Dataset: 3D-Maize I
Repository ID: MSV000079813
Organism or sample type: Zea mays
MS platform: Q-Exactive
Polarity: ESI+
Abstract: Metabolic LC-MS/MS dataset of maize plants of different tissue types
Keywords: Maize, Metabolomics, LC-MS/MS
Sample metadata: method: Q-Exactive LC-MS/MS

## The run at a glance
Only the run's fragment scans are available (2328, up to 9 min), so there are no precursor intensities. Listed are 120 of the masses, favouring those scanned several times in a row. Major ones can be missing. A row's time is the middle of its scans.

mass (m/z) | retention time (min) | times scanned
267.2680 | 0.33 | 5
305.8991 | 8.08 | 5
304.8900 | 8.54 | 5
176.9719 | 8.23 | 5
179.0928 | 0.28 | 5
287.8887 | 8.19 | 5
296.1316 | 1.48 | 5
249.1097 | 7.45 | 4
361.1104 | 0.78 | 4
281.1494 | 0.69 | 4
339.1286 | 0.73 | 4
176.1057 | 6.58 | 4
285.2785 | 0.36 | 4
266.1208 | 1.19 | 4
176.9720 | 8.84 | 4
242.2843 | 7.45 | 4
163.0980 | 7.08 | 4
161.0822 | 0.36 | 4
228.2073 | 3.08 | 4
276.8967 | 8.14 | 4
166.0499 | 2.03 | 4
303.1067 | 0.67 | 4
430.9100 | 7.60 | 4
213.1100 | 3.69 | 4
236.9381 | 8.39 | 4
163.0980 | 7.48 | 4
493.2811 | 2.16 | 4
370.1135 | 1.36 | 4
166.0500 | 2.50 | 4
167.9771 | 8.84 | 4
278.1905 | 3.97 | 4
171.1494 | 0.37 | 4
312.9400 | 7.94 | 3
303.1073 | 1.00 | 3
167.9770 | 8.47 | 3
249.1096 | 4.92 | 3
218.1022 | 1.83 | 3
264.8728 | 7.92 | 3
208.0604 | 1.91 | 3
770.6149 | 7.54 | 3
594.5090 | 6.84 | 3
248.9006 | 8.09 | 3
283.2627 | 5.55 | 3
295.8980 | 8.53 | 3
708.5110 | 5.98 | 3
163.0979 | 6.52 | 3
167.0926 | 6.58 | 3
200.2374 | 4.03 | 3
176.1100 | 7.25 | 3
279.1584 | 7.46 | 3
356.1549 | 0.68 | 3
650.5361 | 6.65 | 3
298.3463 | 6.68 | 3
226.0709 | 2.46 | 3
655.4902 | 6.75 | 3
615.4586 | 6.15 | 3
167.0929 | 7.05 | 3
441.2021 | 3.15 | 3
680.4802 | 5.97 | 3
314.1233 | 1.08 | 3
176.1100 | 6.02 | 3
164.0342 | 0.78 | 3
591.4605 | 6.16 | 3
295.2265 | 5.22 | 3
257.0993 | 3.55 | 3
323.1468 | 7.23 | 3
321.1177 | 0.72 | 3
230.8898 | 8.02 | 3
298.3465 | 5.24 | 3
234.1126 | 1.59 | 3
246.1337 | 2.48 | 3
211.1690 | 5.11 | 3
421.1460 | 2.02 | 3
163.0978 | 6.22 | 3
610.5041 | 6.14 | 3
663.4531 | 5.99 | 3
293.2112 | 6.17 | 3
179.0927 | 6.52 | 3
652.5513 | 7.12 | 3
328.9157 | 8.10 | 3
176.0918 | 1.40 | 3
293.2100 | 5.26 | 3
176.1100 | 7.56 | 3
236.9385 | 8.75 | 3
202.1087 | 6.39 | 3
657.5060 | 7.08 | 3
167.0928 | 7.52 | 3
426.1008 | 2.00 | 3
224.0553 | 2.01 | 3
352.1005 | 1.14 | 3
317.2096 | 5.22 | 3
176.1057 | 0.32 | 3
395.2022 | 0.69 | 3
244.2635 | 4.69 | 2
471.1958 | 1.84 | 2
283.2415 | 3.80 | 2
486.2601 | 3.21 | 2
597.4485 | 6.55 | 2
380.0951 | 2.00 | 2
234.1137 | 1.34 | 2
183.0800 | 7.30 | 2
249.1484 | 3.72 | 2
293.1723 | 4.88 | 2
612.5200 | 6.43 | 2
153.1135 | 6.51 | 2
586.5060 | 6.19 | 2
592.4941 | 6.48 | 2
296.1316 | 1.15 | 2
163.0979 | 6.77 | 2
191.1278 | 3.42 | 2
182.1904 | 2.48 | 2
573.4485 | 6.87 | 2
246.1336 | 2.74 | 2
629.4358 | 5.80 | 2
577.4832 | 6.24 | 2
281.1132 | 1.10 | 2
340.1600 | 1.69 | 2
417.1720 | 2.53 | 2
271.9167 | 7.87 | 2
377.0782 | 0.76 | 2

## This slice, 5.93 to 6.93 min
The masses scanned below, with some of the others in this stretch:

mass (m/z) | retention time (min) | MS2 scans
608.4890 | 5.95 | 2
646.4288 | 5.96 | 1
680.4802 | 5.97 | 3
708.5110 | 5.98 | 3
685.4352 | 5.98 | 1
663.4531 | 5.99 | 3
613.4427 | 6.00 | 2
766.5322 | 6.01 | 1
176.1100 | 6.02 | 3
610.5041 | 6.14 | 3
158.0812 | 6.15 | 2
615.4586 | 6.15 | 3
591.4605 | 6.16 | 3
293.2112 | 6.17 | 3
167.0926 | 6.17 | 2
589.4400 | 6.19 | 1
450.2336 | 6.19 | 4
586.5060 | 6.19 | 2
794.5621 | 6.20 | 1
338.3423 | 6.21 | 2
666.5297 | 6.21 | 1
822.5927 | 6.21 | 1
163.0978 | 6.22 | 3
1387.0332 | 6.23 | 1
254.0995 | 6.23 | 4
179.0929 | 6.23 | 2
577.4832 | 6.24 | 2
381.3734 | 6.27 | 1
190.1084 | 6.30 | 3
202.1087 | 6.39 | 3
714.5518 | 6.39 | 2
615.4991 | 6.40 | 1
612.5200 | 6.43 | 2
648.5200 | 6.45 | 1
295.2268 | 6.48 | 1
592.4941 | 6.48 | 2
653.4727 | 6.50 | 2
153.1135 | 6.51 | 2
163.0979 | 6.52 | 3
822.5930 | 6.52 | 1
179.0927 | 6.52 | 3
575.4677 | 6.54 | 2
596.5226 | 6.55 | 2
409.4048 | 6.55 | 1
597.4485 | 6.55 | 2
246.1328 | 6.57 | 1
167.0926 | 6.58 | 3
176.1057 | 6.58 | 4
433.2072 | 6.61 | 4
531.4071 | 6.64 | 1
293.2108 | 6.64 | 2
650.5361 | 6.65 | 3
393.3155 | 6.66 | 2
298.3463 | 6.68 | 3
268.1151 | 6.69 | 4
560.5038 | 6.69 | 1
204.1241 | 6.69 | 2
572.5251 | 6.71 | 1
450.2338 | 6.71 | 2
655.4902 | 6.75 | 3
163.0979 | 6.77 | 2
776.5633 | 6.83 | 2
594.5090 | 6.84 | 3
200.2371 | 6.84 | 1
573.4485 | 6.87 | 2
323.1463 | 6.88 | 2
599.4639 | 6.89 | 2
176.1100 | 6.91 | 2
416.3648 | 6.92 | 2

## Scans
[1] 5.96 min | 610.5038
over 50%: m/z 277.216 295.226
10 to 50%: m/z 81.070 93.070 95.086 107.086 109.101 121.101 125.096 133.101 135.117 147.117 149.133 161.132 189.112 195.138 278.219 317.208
Likely formula C36H64O6 ([M+NH4]+, ion C36H68NO6+). (p = 0.75).
Assigned peaks:
295.226 = C18H31O3+
277.216 = C18H29O2+
195.138 = C12H19O2+
189.112 = C9H17O4+
161.132 = C12H17+
149.133 = C11H17+
147.117 = C11H15+
135.117 = C10H15+
133.101 = C10H13+
125.096 = C8H13O+
121.101 = C9H13+
109.101 = C8H13+
107.086 = C8H11+
95.086 = C7H11+
93.070 = C7H9+
81.070 = C6H9+

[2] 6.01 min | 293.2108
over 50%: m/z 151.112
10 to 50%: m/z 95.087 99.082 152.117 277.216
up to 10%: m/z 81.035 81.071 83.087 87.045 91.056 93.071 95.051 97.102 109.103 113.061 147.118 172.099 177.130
Ion formula C18H29O3+; adduct and structure open. This scan alone may not settle the call. (p = 0.98).
Assigned peaks:
151.112 = C10H15O+
147.118 = C11H15+
97.102 = C7H13+

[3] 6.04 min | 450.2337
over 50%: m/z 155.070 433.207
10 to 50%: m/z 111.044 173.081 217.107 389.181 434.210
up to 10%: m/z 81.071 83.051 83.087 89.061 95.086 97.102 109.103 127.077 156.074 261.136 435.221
[M+NH4]+ of C20H32O10, probably 1,4,7,14,17,20-hexaoxacyclohexacosane-8,13,21,26-tetrone, O=C1CCCCC(=O)OCCOCCOC(=O)CCCCC(=O)OCCOCCO1. (p = 0.73). Likely class: Carboxylic acids and derivatives.
Possible structures for C20H32O10 [M+NH4]+ (probability):
1,4,7,14,17,20-hexaoxacyclohexacosane-8,13,21,26-tetrone, O=C1CCCCC(=O)OCCOCCOC(=O)CCCCC(=O)OCCOCCO1: 0.73
something else: 0.27
Assigned peaks:
433.207 = C20H33O10+ (loss of NH3)
389.181 = C18H29O9+ (loss of C2H7NO)
217.107 = C10H17O5+
173.081 = C8H13O4+
155.070 = C8H11O3+
111.044 = C6H7O2+
81.071 = C6H9+

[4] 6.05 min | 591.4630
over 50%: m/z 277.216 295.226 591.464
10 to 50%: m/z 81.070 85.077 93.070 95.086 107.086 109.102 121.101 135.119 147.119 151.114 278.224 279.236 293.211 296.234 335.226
Best ion formula, uncertain: C36H63O6+. (p = 0.56).
Possible structures for C36H62O6 [M+H]+ (probability):
CCCCCC1OC1CC=CCCCCCCCC(=O)OOC(=O)CCCCCCCC=CCC1OC1CCCCC (in silico): 0.06
CCCCC=CCCC=CCCCCCCCC(=O)OOOOC(=O)CCCCCCCC=CCCC=CCCCC: 0.05
something else: 0.89
Assigned peaks:
591.464 = C36H63O6+ precursor
295.226 = C18H31O3+
278.224 = C18H30O2+•
277.216 = C18H29O2+
121.101 = C9H13+
109.102 = C8H13+
107.086 = C8H11+
95.086 = C7H11+
93.070 = C7H9+
81.070 = C6H9+

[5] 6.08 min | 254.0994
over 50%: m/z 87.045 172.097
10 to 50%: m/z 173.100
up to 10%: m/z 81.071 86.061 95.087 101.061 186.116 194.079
[M+Na]+ of C10H17NO5; best candidate, uncertain: 2-[acetyl(2-acetyloxyethyl)amino]ethyl acetate, CC(=O)OCCN(CCOC(C)=O)C(C)=O. (p = 0.65). Likely class: Carboxylic acids and derivatives.
Possible structures for C10H17NO5 [M+Na]+ (probability):
2-[acetyl(2-acetyloxyethyl)amino]ethyl acetate, CC(=O)OCCN(CCOC(C)=O)C(C)=O: 0.65
something else: 0.35
Assigned peaks:
194.079 = C8H13NNaO3+ (loss of C2H4O2)
172.097 = C8H14NO3+ (loss of C2H3NaO2)
87.045 = C4H7O2+

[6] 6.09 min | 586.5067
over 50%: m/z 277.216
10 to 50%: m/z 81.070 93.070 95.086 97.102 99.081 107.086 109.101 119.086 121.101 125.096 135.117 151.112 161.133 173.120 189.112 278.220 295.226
Likely formula C34H64O6 ([M+NH4]+, ion C34H68NO6+). This scan alone may not settle the call. (p = 0.78).
Assigned peaks:
189.112 = C9H17O4+
173.120 = C12H15N+•
161.133 = C12H17+
151.112 = C10H15O+
135.117 = C10H15+
125.096 = C8H13O+
121.101 = C9H13+
119.086 = C9H11+
109.101 = C8H13+
107.086 = C8H11+
99.081 = C6H11O+
97.102 = C7H13+
95.086 = C7H11+
93.070 = C7H9+
81.070 = C6H9+

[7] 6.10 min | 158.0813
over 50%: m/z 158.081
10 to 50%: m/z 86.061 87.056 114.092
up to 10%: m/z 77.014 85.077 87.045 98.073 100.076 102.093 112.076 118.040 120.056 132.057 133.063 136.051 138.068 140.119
Best ion formula, uncertain: C7H12NO3+.

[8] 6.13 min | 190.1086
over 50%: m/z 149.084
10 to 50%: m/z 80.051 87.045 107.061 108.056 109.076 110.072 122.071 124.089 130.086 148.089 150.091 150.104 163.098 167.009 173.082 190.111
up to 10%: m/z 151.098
Best ion formula, uncertain: C9H12N5+. This spectrum alone may not be enough to confirm it. Much of the strong signal is not assigned to this ion.

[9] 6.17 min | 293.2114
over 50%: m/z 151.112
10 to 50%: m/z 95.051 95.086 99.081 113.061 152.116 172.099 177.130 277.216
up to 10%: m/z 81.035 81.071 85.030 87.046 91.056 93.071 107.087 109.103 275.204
Ion formula C18H29O3+; adduct and structure open. This scan alone may not settle the call. (p = 0.98).
Assigned peaks:
151.112 = C10H15O+
99.081 = C6H11O+
95.086 = C7H11+

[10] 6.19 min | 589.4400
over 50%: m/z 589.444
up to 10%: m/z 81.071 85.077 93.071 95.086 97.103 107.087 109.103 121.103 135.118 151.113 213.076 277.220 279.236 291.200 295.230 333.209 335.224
Fragments with one fitting formula: 151.113 C10H15O+, 135.118 C10H15+, 95.086 C7H11+.

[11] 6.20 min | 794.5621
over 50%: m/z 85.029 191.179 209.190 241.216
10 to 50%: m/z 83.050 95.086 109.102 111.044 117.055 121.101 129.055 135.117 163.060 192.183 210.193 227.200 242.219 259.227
Likely formula C41H76O13 ([M+NH4]+, ion C41H80NO13+). (p = 0.99).
Assigned peaks:
259.227 = C15H31O3+
241.216 = C15H29O2+
227.200 = C14H27O2+
209.190 = C14H25O+
191.179 = C14H23+
163.060 = C6H11O5+
135.117 = C10H15+
129.055 = C6H9O3+
121.101 = C9H13+
117.055 = C5H9O3+
111.044 = C6H7O2+
109.102 = C8H13+
95.086 = C7H11+
85.029 = C4H5O2+
83.050 = C5H7O+

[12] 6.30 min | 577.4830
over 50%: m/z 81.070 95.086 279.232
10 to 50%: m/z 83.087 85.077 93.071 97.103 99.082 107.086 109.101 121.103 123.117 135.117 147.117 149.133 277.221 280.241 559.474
Best ion formula, uncertain: C36H65O5+. (p = 0.90).
Assigned peaks:
559.474 = C36H63O4+ (loss of H2O)
279.232 = C18H31O2+
149.133 = C11H17+
147.117 = C11H15+
135.117 = C10H15+
123.117 = C9H15+
109.101 = C8H13+
107.086 = C8H11+
95.086 = C7H11+
81.070 = C6H9+

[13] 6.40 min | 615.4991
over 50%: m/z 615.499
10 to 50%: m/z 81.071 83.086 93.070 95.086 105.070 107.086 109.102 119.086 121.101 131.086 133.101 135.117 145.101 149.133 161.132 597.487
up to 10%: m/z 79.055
Ion formula C39H67O5+; adduct and structure open. (p = 0.99). Likely class: Glycerolipids.
Assigned peaks:
615.499 = C39H67O5+ precursor
597.487 = C39H65O4+ (loss of H2O)
161.132 = C12H17+
149.133 = C11H17+
145.101 = C11H13+
135.117 = C10H15+
133.101 = C10H13+
131.086 = C10H11+
121.101 = C9H13+
119.086 = C9H11+
109.102 = C8H13+
107.086 = C8H11+
105.070 = C8H9+
95.086 = C7H11+
93.070 = C7H9+
83.086 = C6H11+
81.071 = C6H9+
79.055 = C6H7+

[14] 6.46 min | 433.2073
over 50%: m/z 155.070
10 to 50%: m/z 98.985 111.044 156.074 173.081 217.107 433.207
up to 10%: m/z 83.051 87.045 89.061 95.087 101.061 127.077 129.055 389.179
Ion formula C20H33O10+; adduct and structure open. This ion alone may not settle the call. (p = 0.90).
Assigned peaks:
433.207 = C20H33O10+ precursor
217.107 = C10H17O5+
173.081 = C8H13O4+
155.070 = C8H11O3+
129.055 = C6H9O3+
111.044 = C6H7O2+

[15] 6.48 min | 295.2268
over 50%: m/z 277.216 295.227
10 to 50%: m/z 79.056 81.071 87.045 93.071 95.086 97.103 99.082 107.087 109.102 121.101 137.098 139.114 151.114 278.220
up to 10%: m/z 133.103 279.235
Ion formula C18H31O3+; adduct and structure open.

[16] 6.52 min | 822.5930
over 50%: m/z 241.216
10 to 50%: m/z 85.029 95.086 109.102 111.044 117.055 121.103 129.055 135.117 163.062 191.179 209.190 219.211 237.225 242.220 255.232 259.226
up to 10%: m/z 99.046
Ion formula C43H84NO13+; adduct and structure open. (p = 0.93).
Assigned peaks:
255.232 = C16H31O2+
241.216 = C15H29O2+
219.211 = C16H27+
209.190 = C14H25O+
191.179 = C14H23+
163.062 = C9H9NO2+•
135.117 = C10H15+
129.055 = C6H9O3+
117.055 = C5H9O3+
111.044 = C6H7O2+
109.102 = C8H13+
95.086 = C7H11+
85.029 = C4H5O2+

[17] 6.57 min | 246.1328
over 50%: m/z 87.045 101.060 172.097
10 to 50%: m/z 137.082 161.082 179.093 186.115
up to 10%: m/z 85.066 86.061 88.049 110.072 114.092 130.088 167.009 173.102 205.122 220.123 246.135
Fragments with one fitting formula: 101.060 C5H9O2+, 87.045 C4H7O2+. Candidate ion formulas, none certain: C11H20NO5+, score 0.13.

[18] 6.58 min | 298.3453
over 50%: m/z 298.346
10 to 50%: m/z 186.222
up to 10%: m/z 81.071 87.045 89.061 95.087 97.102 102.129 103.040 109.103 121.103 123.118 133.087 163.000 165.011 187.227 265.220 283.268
Best ion formula, uncertain: C20H44N+. This scan alone may not settle the call.

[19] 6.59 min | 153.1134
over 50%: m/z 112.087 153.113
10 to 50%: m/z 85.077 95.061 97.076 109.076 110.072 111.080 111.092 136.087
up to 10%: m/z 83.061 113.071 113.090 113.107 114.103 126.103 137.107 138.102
Ion formula C7H13N4+; adduct and structure open. (p = 1.00).
Assigned peaks:
153.113 = C7H13N4+ precursor
136.087 = C7H10N3+ (loss of NH3)
114.103 = C5H12N3+ (loss of C2HN)
113.107 = C6H13N2+ (loss of CN2)
112.087 = C5H10N3+ (loss of C2H3N)
111.092 = C6H11N2+ (loss of CH2N2)
110.072 = C5H8N3+ (loss of C2H5N)
109.076 = C6H9N2+ (loss of CH4N2)
97.076 = C5H9N2+ (loss of C2H4N2)
95.061 = C5H7N2+ (loss of C2H6N2)
85.077 = C4H9N2+ (loss of C3H4N2)
83.061 = C4H7N2+ (loss of C3H6N2)

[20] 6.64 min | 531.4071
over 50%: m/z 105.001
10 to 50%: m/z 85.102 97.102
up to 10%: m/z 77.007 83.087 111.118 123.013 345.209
Likely formula C30H58O5S ([M+H]+, ion C30H59O5S+). (p = 0.98). Likely class: Carboxylic acids and derivatives.
Possible structures for C30H58O5S [M+H]+ (probability):
Didodecyl 3,3'-sulphinylbispropionate, CCCCCCCCCCCCOC(=O)CC[S+]([O-])CCC(=O)OCCCCCCCCCCCC: 0.44
CCCCCCCCCCCCOC(=O)CCSCCC(=O)OCCCCCCC(O)CCCCC: 0.04
CCCCCCCCCCCCOC(=O)CCSCC(O)C(=O)OCCCCCCCCCCCC: 0.03
CCCCCCCCCCCCOC(=O)CCSCCC(=O)OCCCCCCCCCCCCO (in silico): 0.03
something else: 0.46
Assigned peaks:
345.209 = C18H33O4S+
111.118 = C8H15+
105.001 = C3H5O2S+
97.102 = C7H13+
85.102 = C6H13+

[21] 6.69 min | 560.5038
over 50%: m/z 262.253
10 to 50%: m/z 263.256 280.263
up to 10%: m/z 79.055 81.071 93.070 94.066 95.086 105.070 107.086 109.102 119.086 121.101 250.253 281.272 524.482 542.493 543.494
Likely formula C36H65NO3 ([M+H]+, ion C36H66NO3+). (p = 0.96). Likely class: Sphingolipids.
Assigned peaks:
542.493 = C36H64NO2+ (loss of H2O)
280.263 = C18H34NO+
262.253 = C18H32N+
250.253 = C17H32N+
95.086 = C7H11+
94.066 = C6H8N+
81.071 = C6H9+

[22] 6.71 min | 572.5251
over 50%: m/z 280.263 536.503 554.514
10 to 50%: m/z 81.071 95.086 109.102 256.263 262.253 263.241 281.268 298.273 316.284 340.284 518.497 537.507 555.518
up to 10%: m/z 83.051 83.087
Tentatively the lipid Cer 34:0;O4 (C34H69NO5, [M+H]+). (p = 0.60).
Assigned peaks:
554.514 = C34H68NO4+ (loss of H2O)
536.503 = C34H66NO3+ (loss of 2 H2O)
316.284 = C18H38NO3+
280.263 = C18H34NO+
256.263 = C16H34NO+
109.102 = C8H13+
95.086 = C7H11+
81.071 = C6H9+

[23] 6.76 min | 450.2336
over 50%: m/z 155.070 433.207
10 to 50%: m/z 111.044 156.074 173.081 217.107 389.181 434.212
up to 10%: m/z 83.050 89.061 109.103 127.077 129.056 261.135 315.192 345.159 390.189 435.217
[M+NH4]+ of C20H32O10, probably 1,4,7,14,17,20-hexaoxacyclohexacosane-8,13,21,26-tetrone, O=C1CCCCC(=O)OCCOCCOC(=O)CCCCC(=O)OCCOCCO1. (p = 0.74). Likely class: Carboxylic acids and derivatives.
Possible structures for C20H32O10 [M+NH4]+ (probability):
1,4,7,14,17,20-hexaoxacyclohexacosane-8,13,21,26-tetrone, O=C1CCCCC(=O)OCCOCCOC(=O)CCCCC(=O)OCCOCCO1: 0.74
something else: 0.26
Assigned peaks:
433.207 = C20H33O10+ (loss of NH3)
389.181 = C18H29O9+ (loss of C2H7NO)
217.107 = C10H17O5+
173.081 = C8H13O4+
155.070 = C8H11O3+
129.056 = C6H9O3+
111.044 = C6H7O2+

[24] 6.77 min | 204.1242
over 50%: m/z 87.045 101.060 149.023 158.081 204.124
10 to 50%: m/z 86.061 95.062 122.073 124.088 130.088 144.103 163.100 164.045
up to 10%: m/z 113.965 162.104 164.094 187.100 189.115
Best ion formula, uncertain: C9H18NO4+. (p = 0.88).
Assigned peaks:
204.124 = C9H18NO4+ precursor
158.081 = C7H12NO3+ (loss of C2H6O)
122.073 = C8H10O+•
101.060 = C5H9O2+
87.045 = C4H7O2+

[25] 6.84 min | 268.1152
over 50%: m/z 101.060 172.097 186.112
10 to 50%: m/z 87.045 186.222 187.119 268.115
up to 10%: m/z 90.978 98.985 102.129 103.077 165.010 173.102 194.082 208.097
Likely formula C11H19NO5 ([M+Na]+, ion C11H19NNaO5+). (p = 0.82). Likely class: Carboxylic acids and derivatives. This ion alone may not settle the call.
Assigned peaks:
268.115 = C11H19NNaO5+ precursor
208.097 = C11H14NO3+
186.112 = C9H16NO3+ (loss of C2H3NaO2)
172.097 = C8H14NO3+ (loss of C3H5NaO2)
101.060 = C5H9O2+
87.045 = C4H7O2+

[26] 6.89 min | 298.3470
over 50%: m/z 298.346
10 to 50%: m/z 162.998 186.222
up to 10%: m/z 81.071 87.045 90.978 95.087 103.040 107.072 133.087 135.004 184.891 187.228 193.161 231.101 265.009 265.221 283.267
Best ion formula, uncertain: C20H44N+.

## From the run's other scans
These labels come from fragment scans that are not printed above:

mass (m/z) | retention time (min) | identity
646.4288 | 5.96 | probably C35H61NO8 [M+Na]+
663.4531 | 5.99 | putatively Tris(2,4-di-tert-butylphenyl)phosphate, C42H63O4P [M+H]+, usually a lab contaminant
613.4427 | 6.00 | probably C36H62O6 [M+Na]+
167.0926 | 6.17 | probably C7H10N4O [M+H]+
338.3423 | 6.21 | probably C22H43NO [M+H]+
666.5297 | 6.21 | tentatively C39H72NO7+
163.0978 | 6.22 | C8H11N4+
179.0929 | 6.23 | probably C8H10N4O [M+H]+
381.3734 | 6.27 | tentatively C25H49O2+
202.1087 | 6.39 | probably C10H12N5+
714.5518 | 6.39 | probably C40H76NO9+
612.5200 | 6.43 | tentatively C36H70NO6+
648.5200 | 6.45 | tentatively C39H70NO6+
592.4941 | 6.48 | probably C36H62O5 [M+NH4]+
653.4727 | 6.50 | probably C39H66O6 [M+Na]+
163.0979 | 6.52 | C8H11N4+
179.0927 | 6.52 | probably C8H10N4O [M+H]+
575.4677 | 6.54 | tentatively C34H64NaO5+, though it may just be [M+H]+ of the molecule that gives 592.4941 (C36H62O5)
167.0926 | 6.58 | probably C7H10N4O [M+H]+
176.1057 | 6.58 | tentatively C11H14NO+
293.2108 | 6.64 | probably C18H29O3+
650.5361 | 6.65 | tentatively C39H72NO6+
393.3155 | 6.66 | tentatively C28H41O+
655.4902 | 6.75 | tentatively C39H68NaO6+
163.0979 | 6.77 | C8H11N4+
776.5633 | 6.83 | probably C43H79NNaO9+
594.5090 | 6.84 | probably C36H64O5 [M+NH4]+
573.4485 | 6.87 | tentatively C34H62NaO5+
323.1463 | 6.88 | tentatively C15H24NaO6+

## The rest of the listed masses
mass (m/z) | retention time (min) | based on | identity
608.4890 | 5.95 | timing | probably [M+NH4]+ of the molecule that gives 613.4427 (C36H62O6)
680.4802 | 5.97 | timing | probably [M+NH4]+ of the molecule that gives 663.4531 (putatively Tris(2,4-di-tert-butylphenyl)phosphate), usually a lab contaminant
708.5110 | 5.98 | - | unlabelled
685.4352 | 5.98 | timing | probably [M+Na]+ of the molecule that gives 663.4531 (putatively Tris(2,4-di-tert-butylphenyl)phosphate), usually a lab contaminant
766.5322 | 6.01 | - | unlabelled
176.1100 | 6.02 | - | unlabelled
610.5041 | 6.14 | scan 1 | probably C36H64O6 [M+NH4]+
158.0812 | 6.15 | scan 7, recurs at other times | tentatively C7H12NO3+ (perhaps background, or a peak's tail)
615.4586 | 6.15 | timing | probably [M+Na]+ of the molecule that gives 610.5041 (C36H64O6)
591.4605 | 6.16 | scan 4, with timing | tentatively C36H63O6+, though it may just be [M+Na]+ of the molecule that gives 586.5060 (C34H64O6)
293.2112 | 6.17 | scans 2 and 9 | probably C18H29O3+
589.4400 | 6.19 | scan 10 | unlabelled
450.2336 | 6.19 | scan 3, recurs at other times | likely 1,4,7,14,17,20-hexaoxacyclohexacosane-8,13,21,26-tetrone, C20H32O10 [M+NH4]+, usually a lab contaminant (perhaps background, or a peak's tail)
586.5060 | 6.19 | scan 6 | probably C34H64O6 [M+NH4]+
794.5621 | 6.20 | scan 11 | probably C41H76O13 [M+NH4]+
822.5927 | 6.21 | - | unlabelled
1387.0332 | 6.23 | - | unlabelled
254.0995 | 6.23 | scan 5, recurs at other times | tentatively 2-[acetyl(2-acetyloxyethyl)amino]ethyl acetate, C10H17NO5 [M+Na]+, usually a lab contaminant (perhaps background, or a peak's tail)
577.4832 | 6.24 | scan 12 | tentatively C36H65O5+
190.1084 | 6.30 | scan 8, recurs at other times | tentatively C9H12N5+ (the spectrum may be mixed) (perhaps background, or a peak's tail)
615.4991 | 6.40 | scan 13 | C39H67O5+
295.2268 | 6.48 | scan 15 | probably C18H31O3+
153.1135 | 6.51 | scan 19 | C7H13N4+
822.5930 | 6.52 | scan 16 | C43H84NO13+
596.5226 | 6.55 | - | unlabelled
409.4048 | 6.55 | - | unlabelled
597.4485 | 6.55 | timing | probably [M+Na]+ of the molecule that gives 592.4941 (C36H62O5)
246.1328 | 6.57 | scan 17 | unlabelled
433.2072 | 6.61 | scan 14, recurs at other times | probably C20H33O10+ (perhaps background, or a peak's tail)
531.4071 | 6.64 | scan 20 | probably C30H58O5S [M+H]+
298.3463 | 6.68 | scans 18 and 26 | tentatively C20H44N+
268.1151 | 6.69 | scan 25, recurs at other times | probably C11H19NO5 [M+Na]+ (perhaps background, or a peak's tail)
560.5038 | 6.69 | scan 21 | probably C36H65NO3 [M+H]+
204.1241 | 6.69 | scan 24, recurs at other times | tentatively C9H18NO4+ (perhaps background, or a peak's tail)
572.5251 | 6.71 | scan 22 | tentatively Cer 34:0;O4, C34H69NO5 [M+H]+
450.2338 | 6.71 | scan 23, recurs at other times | likely 1,4,7,14,17,20-hexaoxacyclohexacosane-8,13,21,26-tetrone, C20H32O10 [M+NH4]+, usually a lab contaminant (perhaps background, or a peak's tail)
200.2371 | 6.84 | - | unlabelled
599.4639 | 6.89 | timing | probably [M+Na]+ of the molecule that gives 594.5090 (C36H64O5)
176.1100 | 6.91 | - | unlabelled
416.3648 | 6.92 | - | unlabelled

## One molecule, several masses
- At 5.99 min, 3 masses probably come from one molecule, putatively Tris(2,4-di-tert-butylphenyl)phosphate (C42H63O4P), usually a lab contaminant: 663.4531 [M+H]+, 685.4352 [M+Na]+ and 680.4802 [M+NH4]+.
- At 6.00 min, 2 masses probably come from one molecule, C36H62O6: 613.4427 [M+Na]+ and 608.4890 [M+NH4]+.
- At 6.14 min, 2 masses probably come from one molecule, C36H64O6: 610.5041 [M+NH4]+ and 615.4586 [M+Na]+.
- At 6.48 min, 2 masses probably come from one molecule, C36H62O5: 592.4941 [M+NH4]+ and 597.4485 [M+Na]+.
- At 6.84 min, 2 masses probably come from one molecule, C36H64O5: 594.5090 [M+NH4]+ and 599.4639 [M+Na]+.